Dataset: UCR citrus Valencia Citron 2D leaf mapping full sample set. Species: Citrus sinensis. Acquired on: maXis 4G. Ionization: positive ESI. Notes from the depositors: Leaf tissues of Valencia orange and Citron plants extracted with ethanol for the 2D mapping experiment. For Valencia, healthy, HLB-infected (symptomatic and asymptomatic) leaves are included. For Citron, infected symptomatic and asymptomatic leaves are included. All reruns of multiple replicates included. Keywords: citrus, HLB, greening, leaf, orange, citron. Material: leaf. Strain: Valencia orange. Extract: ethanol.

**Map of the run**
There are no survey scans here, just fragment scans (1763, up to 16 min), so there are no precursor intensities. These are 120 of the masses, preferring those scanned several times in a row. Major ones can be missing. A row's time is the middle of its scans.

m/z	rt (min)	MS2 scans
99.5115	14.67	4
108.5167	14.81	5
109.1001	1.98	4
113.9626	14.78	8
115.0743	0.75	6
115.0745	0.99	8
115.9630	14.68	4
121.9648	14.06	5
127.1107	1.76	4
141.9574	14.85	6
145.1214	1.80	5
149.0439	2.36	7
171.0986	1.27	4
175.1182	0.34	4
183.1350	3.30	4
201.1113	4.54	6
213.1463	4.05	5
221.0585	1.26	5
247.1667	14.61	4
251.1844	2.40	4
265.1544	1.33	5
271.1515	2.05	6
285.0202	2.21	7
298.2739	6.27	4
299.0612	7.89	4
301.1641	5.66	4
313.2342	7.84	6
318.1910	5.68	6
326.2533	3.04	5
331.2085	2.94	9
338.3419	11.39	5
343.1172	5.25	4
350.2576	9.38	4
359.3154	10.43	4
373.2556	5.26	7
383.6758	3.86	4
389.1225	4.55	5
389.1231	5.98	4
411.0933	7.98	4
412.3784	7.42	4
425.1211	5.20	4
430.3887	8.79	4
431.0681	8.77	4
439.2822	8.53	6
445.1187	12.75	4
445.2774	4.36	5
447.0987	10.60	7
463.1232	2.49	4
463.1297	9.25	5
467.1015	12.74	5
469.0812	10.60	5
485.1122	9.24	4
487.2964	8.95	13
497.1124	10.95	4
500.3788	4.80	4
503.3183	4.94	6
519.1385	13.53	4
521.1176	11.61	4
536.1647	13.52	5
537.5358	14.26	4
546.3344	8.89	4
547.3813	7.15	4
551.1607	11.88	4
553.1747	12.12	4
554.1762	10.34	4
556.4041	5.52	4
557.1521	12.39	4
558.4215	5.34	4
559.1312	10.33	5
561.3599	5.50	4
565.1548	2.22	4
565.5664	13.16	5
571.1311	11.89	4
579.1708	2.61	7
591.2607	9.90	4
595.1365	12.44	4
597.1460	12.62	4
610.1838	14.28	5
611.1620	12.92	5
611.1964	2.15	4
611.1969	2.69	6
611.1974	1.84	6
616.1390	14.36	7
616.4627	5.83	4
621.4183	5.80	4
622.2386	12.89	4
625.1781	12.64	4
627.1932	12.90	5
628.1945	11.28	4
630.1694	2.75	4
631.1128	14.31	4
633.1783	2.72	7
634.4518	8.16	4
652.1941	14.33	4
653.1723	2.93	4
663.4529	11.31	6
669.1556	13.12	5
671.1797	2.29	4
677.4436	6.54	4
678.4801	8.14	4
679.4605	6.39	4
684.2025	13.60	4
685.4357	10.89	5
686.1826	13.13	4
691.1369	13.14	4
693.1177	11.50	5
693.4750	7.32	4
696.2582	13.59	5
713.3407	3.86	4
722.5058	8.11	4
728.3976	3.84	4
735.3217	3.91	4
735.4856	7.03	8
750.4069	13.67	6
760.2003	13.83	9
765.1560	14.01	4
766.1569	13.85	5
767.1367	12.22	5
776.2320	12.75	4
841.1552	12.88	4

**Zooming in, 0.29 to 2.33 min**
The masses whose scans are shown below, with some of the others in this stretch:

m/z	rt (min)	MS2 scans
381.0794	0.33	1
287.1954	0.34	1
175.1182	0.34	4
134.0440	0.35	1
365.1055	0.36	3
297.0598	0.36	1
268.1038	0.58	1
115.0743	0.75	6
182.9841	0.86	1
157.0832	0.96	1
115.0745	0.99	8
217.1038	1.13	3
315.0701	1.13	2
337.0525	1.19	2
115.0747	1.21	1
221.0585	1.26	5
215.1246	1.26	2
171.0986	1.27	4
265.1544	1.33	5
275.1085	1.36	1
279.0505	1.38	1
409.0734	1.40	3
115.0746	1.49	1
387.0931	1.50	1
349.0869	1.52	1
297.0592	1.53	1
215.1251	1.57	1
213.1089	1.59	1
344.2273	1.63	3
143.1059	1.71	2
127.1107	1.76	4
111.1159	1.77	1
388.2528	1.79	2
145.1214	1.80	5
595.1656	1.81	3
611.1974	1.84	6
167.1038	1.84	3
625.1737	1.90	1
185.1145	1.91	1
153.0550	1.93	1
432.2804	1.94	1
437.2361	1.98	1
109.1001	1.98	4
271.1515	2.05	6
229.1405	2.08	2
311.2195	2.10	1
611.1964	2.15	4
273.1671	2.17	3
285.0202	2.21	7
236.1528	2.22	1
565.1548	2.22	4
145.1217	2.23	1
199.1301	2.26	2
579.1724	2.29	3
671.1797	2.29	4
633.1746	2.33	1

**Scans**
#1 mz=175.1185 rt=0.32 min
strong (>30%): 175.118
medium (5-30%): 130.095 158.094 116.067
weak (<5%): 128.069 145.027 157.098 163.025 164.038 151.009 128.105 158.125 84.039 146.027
Ion formula C6H15N4O2+; adduct and structure open.

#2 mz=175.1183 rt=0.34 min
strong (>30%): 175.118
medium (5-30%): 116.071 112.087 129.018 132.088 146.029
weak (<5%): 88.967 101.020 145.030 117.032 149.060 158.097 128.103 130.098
[M+H]+ of C6H14N4O2; a weak lead is Arginine, NC(N)=NCCCC(N)C(=O)O or something close to it.

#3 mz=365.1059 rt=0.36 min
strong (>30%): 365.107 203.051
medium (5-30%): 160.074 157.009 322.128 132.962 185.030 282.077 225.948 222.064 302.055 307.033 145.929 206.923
Ion formula probably C12H22NaO11+. A better scan would help confirm this.

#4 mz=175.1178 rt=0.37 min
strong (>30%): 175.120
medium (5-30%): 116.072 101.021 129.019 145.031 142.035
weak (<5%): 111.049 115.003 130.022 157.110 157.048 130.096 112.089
[M+H]+ of C6H14N4O2; a weak lead is Arginine, NC(N)=NCCCC(N)C(=O)O or something close to it.

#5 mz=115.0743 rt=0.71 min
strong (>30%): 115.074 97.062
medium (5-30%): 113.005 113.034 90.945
Ion formula C6H11O2+; adduct and structure open. A better scan would help confirm this.

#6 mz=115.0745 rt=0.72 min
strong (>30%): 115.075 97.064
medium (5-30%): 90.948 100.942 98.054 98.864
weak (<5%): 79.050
C6H11O2+; most likely C6H10O2 as [M+H]+. No structure assigned.

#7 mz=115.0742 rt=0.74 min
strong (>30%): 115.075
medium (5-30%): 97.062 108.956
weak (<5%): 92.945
Ion formula probably C6H11O2+. A better scan would help confirm this.

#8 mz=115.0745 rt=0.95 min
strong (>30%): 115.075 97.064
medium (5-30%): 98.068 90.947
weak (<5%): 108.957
Ion formula probably C6H11O2+. Estimated probability 0.81.
Peaks:
- 115.075 = C6H11O2+ precursor
- 97.064 = C6H9O+

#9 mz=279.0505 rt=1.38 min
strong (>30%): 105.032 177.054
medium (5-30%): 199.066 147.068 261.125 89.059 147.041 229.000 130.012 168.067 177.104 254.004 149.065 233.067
Ion formula probably C13H11O7+. Another ion of the same compound would help confirm this.

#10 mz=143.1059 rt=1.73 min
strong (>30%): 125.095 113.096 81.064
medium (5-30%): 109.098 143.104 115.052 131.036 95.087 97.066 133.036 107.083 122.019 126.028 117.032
C8H15O2+; most likely C8H14O2 as [M+H]+. No structure assigned. A better scan would help confirm this. Estimated probability 0.92.
Peaks:
- 125.095 = C8H13O+
- 113.096 = C7H13O+

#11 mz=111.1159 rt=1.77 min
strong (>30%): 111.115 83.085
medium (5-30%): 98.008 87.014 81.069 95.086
Ion formula probably C8H15+. Estimated probability 0.53.
Peaks:
- 111.115 = C8H15+ precursor
- 95.086 = C7H11+
- 83.085 = C6H11+
- 81.069 = C6H9+

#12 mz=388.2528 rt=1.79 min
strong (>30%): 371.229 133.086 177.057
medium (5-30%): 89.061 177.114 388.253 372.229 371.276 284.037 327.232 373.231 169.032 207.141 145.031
Ion formula C16H38NO9+; adduct and structure open. Estimated probability 0.97. Class: Organooxygen compounds. A better scan would help confirm this.
Peaks:
- 388.253 = C16H38NO9+ precursor
- 371.229 = C16H35O9+
- 133.086 = C6H13O3+
- 89.061 = C4H9O2+

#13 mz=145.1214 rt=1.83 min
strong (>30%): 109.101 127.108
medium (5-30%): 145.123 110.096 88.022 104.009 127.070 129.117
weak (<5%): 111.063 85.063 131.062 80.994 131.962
C8H17O2+; most likely C8H16O2 as [M+H]+. No structure assigned. A better scan would help confirm this. Estimated probability 0.89.
Peaks:
- 145.123 = C8H17O2+ precursor
- 109.101 = C8H13+

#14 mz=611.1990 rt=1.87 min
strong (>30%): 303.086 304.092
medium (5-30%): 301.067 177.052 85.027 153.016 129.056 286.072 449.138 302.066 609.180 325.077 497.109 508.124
[M+H]+ of C28H34O15; a weak lead is Hesperidin, COc1ccc(C2CC(=O)c3c(O)cc(OC4OC(COC5OC(C)C(O)C(O)C5O)C(O)C(O)C4O)cc3O2)cc1O or something close to it. Estimated probability 0.56. Class: Flavonoids.
Peaks:
- 497.109 = C25H21O11+
- 325.077 = C11H17O11+
- 303.086 = C16H15O6+
- 301.067 = C16H13O6+
Structure candidates for C28H34O15 [M+H]+, most likely first:
- Hesperidin, COc1ccc(C2CC(=O)c3c(O)cc(OC4OC(COC5OC(C)C(O)C(O)C5O)C(O)C(O)C4O)cc3O2)cc1O, p=6%
- COc1cc(O)cc(C2CC(=O)c3c(O)cc(OC4OC(CO)C(O)C(O)C4OC4OC(C)C(O)C(O)C4O)cc3O2)c1, p=4%
- Neohesperidin, COc1ccc(C2CC(=O)c3c(O)cc(OC4OC(CO)C(O)C(O)C4OC4OC(C)C(O)C(O)C4O)cc3O2)cc1O, p=4%
- COc1ccc(C2CC(=O)c3c(O)cc(OC4OC(C)C(O)C(O)C4OC4OC(CO)C(O)C(O)C4O)cc3O2)cc1O, p=3%
- none of these, p=83%

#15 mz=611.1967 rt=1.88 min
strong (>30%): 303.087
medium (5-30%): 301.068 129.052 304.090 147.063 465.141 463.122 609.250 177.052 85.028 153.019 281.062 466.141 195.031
[M+H]+ of C28H34O15; a weak lead is Hesperidin, COc1ccc(C2CC(=O)c3c(O)cc(OC4OC(COC5OC(C)C(O)C(O)C5O)C(O)C(O)C4O)cc3O2)cc1O or something close to it. A better scan would help confirm this. Estimated probability 0.64.
Peaks:
- 465.141 = C22H25O11+
- 463.122 = C22H23O11+
- 303.087 = C16H15O6+
- 301.068 = C16H13O6+
- 153.019 = C7H5O4+
- 85.028 = C4H5O2+
Structure candidates for C28H34O15 [M+H]+, most likely first:
- Hesperidin, COc1ccc(C2CC(=O)c3c(O)cc(OC4OC(COC5OC(C)C(O)C(O)C5O)C(O)C(O)C4O)cc3O2)cc1O, p=23%
- COc1cc(O)cc(C2CC(=O)c3c(O)cc(OC4OC(CO)C(O)C(O)C4OC4OC(C)C(O)C(O)C4O)cc3O2)c1, p=6%
- Neohesperidin, COc1ccc(C2CC(=O)c3c(O)cc(OC4OC(CO)C(O)C(O)C4OC4OC(C)C(O)C(O)C4O)cc3O2)cc1O, p=5%
- COc1ccc(C=CC(=O)c2c(O)cc(OC3OC(CO)C(O)C(O)C3OC3OC(C)C(O)C(O)C3O)cc2O)cc1O, p=4%
- none of these, p=62%

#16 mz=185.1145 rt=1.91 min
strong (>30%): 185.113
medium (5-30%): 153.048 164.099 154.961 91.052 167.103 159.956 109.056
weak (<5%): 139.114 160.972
Ion formula probably C8H18NaO3+. Another ion of the same compound would help confirm this.

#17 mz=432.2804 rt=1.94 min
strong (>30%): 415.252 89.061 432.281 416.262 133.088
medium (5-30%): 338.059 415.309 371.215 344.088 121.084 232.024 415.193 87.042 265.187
Ion formula probably C18H42NO10+. Another ion of the same compound would help confirm this. Estimated probability 0.85.
Peaks:
- 432.281 = C18H42NO10+ precursor
- 415.252 = C18H39O10+
- 89.061 = C4H9O2+

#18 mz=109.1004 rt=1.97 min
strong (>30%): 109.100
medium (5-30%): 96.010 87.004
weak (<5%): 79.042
Ion formula probably C8H13+. A better scan would help confirm this.

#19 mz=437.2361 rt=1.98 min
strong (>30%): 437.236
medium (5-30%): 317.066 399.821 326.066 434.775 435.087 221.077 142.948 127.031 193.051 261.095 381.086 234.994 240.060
Ion formula C18H38NaO10+; adduct and structure open. Another ion of the same compound would help confirm this.

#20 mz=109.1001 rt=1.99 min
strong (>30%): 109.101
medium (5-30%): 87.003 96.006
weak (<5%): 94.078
Ion formula C8H13+; adduct and structure open. A better scan would help confirm this.

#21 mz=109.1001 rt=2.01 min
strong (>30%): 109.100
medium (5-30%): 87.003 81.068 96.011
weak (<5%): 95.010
Ion formula C8H13+; adduct and structure open. A better scan would help confirm this.

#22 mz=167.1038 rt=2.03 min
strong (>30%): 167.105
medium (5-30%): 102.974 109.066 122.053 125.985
Appears at about the same time as scan 13, and the two masses fit one molecule, C8H16O2, as [M+H]+ there and [M+Na]+ here. So this ion is probably C8H16NaO2+.

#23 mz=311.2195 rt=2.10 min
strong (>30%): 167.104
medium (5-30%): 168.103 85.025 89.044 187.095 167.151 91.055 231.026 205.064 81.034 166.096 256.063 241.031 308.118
Ion formula probably C16H32NaO4+. A better scan would help confirm this. Estimated probability 0.82.
Peaks:
- 167.104 = C8H16NaO2+
- 91.055 = C7H7+
- 85.025 = C2H6NaO2+
- 81.034 = C5H5O+

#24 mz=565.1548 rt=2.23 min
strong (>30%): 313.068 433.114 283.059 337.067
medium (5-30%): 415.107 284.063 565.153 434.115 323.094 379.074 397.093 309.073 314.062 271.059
C26H29O14+; most likely C26H28O14 as [M+H]+. No structure assigned. Estimated probability 0.96.
Peaks:
- 565.153 = C26H29O14+ precursor
- 433.114 = C21H21O10+
- 415.107 = C14H23O14+
- 397.093 = C21H17O8+
- 337.067 = C19H13O6+
- 323.094 = C12H19O10+
- 313.068 = C17H13O6+
- 309.073 = C18H13O5+
- 283.059 = C16H11O5+
- 271.059 = C15H11O5+
Structure candidates for C26H28O14 [M+H]+, most likely first:
- Isovitexin 2''-O-arabinoside, O=c1cc(-c2ccc(O)cc2)oc2cc(O)c(C3OC(CO)C(O)C(O)C3OC3OCC(O)C(O)C3O)c(O)c12, p=10%
- O=c1cc(-c2ccc(O)cc2)oc2c(C3OC(CO)C(O)C(O)C3OC3OCC(O)C(O)C3O)c(O)cc(O)c12, p=6%
- O=c1cc(-c2ccc(O)cc2)oc2c(C3OC(CO)C(O)C(O)C3OC3OC(CO)C(O)C3O)c(O)cc(O)c12, p=4%
- none of these, p=80%

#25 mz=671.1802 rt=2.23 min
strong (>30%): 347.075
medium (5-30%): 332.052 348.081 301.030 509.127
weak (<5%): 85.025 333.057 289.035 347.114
C29H35O18+; most likely C29H34O18 as [M+H]+. No structure assigned. Estimated probability 0.96.
Peaks:
- 509.127 = C23H25O13+
- 347.075 = C17H15O8+
Structure candidates for C29H34O18 [M+H]+, most likely first:
- COc1cc(-c2oc3cc(O)c(OC)c(O)c3c(=O)c2OC2OC(COC3OC(CO)C(O)C(O)C3O)C(O)C(O)C2O)ccc1O, p=8%
- Limocitrin 3-O-sophoroside, COc1cc(-c2oc3c(OC)c(O)cc(O)c3c(=O)c2OC2OC(CO)C(O)C(O)C2OC2OC(CO)C(O)C(O)C2O)ccc1O, p=3%
- COc1cc(-c2oc3c(OC)c(O)cc(O)c3c(=O)c2OC2OC(COC3OC(CO)C(O)C(O)C3O)C(O)C(O)C2O)ccc1O (in silico), p=3%
- none of these, p=86%

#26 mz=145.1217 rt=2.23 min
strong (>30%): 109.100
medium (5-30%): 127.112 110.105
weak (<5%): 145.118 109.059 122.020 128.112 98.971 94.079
C8H17O2+; most likely C8H16O2 as [M+H]+. No structure assigned. Estimated probability 0.84.
Peaks:
- 127.112 = C8H15O+
- 109.100 = C8H13+
Structure candidates for C8H16O2 [M+H]+, most likely first:
- Tetrahydro-2,5-dimethyl-2H-pyranmethanol, CC1CCC(C)(CO)OC1, p=13%
- none of these, p=87%

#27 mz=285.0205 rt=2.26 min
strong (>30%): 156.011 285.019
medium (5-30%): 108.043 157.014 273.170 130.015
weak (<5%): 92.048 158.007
[M+H]+ of C10H9ClN4O2S, probably Sulfachloropyridazine, Nc1ccc(S(=O)(=O)Nc2ccc(Cl)nn2)cc1. Estimated probability 0.90. Class: Benzene and substituted derivatives.
Peaks:
- 285.019 = C10H10ClN4O2S+ precursor
- 156.011 = C6H6NO2S+ (piece *S(=O)(=O)c1ccc(N)cc1)
- 130.015 = C4H5ClN3+ (piece *Nc1ccc(Cl)nn1)
Structure candidates for C10H9ClN4O2S [M+H]+, most likely first:
- Sulfachloropyridazine, Nc1ccc(S(=O)(=O)Nc2ccc(Cl)nn2)cc1, p=90%
- Sulfaclozine, Nc1ccc(S(=O)(=O)Nc2cncc(Cl)n2)cc1, p=4%
- none of these, p=6%

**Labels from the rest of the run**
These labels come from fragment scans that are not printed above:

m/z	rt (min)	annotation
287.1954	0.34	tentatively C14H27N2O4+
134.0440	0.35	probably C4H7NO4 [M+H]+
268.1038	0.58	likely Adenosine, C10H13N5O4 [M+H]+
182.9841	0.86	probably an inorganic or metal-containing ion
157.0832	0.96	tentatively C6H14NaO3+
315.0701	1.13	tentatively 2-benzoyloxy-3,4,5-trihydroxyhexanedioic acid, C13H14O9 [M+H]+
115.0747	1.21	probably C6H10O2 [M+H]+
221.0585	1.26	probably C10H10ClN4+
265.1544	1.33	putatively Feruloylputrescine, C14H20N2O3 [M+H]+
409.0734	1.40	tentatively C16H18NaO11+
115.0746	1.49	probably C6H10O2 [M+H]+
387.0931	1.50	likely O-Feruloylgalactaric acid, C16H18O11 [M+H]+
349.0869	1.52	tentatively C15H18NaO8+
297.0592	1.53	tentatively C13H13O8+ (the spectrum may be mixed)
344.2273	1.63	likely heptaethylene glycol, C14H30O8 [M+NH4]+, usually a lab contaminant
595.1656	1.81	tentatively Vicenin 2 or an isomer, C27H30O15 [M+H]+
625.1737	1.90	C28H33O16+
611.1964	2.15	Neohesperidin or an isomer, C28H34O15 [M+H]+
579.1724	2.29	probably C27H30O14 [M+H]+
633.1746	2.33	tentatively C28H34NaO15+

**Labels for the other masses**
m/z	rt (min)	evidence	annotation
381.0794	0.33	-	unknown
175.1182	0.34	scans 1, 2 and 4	tentatively Arginine or an isomer, C6H14N4O2 [M+H]+
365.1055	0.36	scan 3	tentatively C12H22NaO11+
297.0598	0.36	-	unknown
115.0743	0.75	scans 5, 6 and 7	probably C6H10O2 [M+H]+
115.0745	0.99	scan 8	tentatively C6H11O2+
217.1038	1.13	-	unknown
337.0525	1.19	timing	probably [M+Na]+ of the molecule that gives 315.0701 (C13H14O9)
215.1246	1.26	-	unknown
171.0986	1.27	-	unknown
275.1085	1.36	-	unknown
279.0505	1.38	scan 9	tentatively C13H11O7+
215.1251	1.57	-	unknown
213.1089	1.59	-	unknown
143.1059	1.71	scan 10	probably C8H14O2 [M+H]+
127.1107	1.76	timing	probably [M+H-H2O]+ of the molecule that gives 145.1214 (C8H16O2)
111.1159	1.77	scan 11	tentatively C8H15+
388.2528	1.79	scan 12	probably C16H38NO9+
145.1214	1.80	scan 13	probably C8H16O2 [M+H]+
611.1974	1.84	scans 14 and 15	tentatively Hesperidin or an isomer, C28H34O15 [M+H]+
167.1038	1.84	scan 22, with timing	probably [M+Na]+ of the molecule that gives 145.1214 (C8H16O2)
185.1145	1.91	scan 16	tentatively C8H18NaO3+
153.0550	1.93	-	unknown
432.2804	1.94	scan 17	tentatively C18H42NO10+
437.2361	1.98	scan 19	probably C18H38NaO10+
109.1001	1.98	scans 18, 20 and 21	tentatively C8H13+
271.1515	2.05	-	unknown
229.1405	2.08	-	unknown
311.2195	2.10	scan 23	tentatively C16H32NaO4+
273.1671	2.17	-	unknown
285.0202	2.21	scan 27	likely Sulfachloropyridazine, C10H9ClN4O2S [M+H]+, often an added standard
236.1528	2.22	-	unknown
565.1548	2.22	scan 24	probably C26H28O14 [M+H]+
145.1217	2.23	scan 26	probably C8H16O2 [M+H]+
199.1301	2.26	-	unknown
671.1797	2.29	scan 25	probably C29H34O18 [M+H]+

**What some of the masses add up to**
- At 1.13 min, 2 masses probably come from one molecule, tentatively 2-benzoyloxy-3,4,5-trihydroxyhexanedioic acid (C13H14O9): 315.0701 [M+H]+ and 337.0525 [M+Na]+.
- At 1.80 min, 3 masses probably come from one molecule, C8H16O2: 145.1214 [M+H]+, 167.1038 [M+Na]+ and 127.1107 [M+H-H2O]+.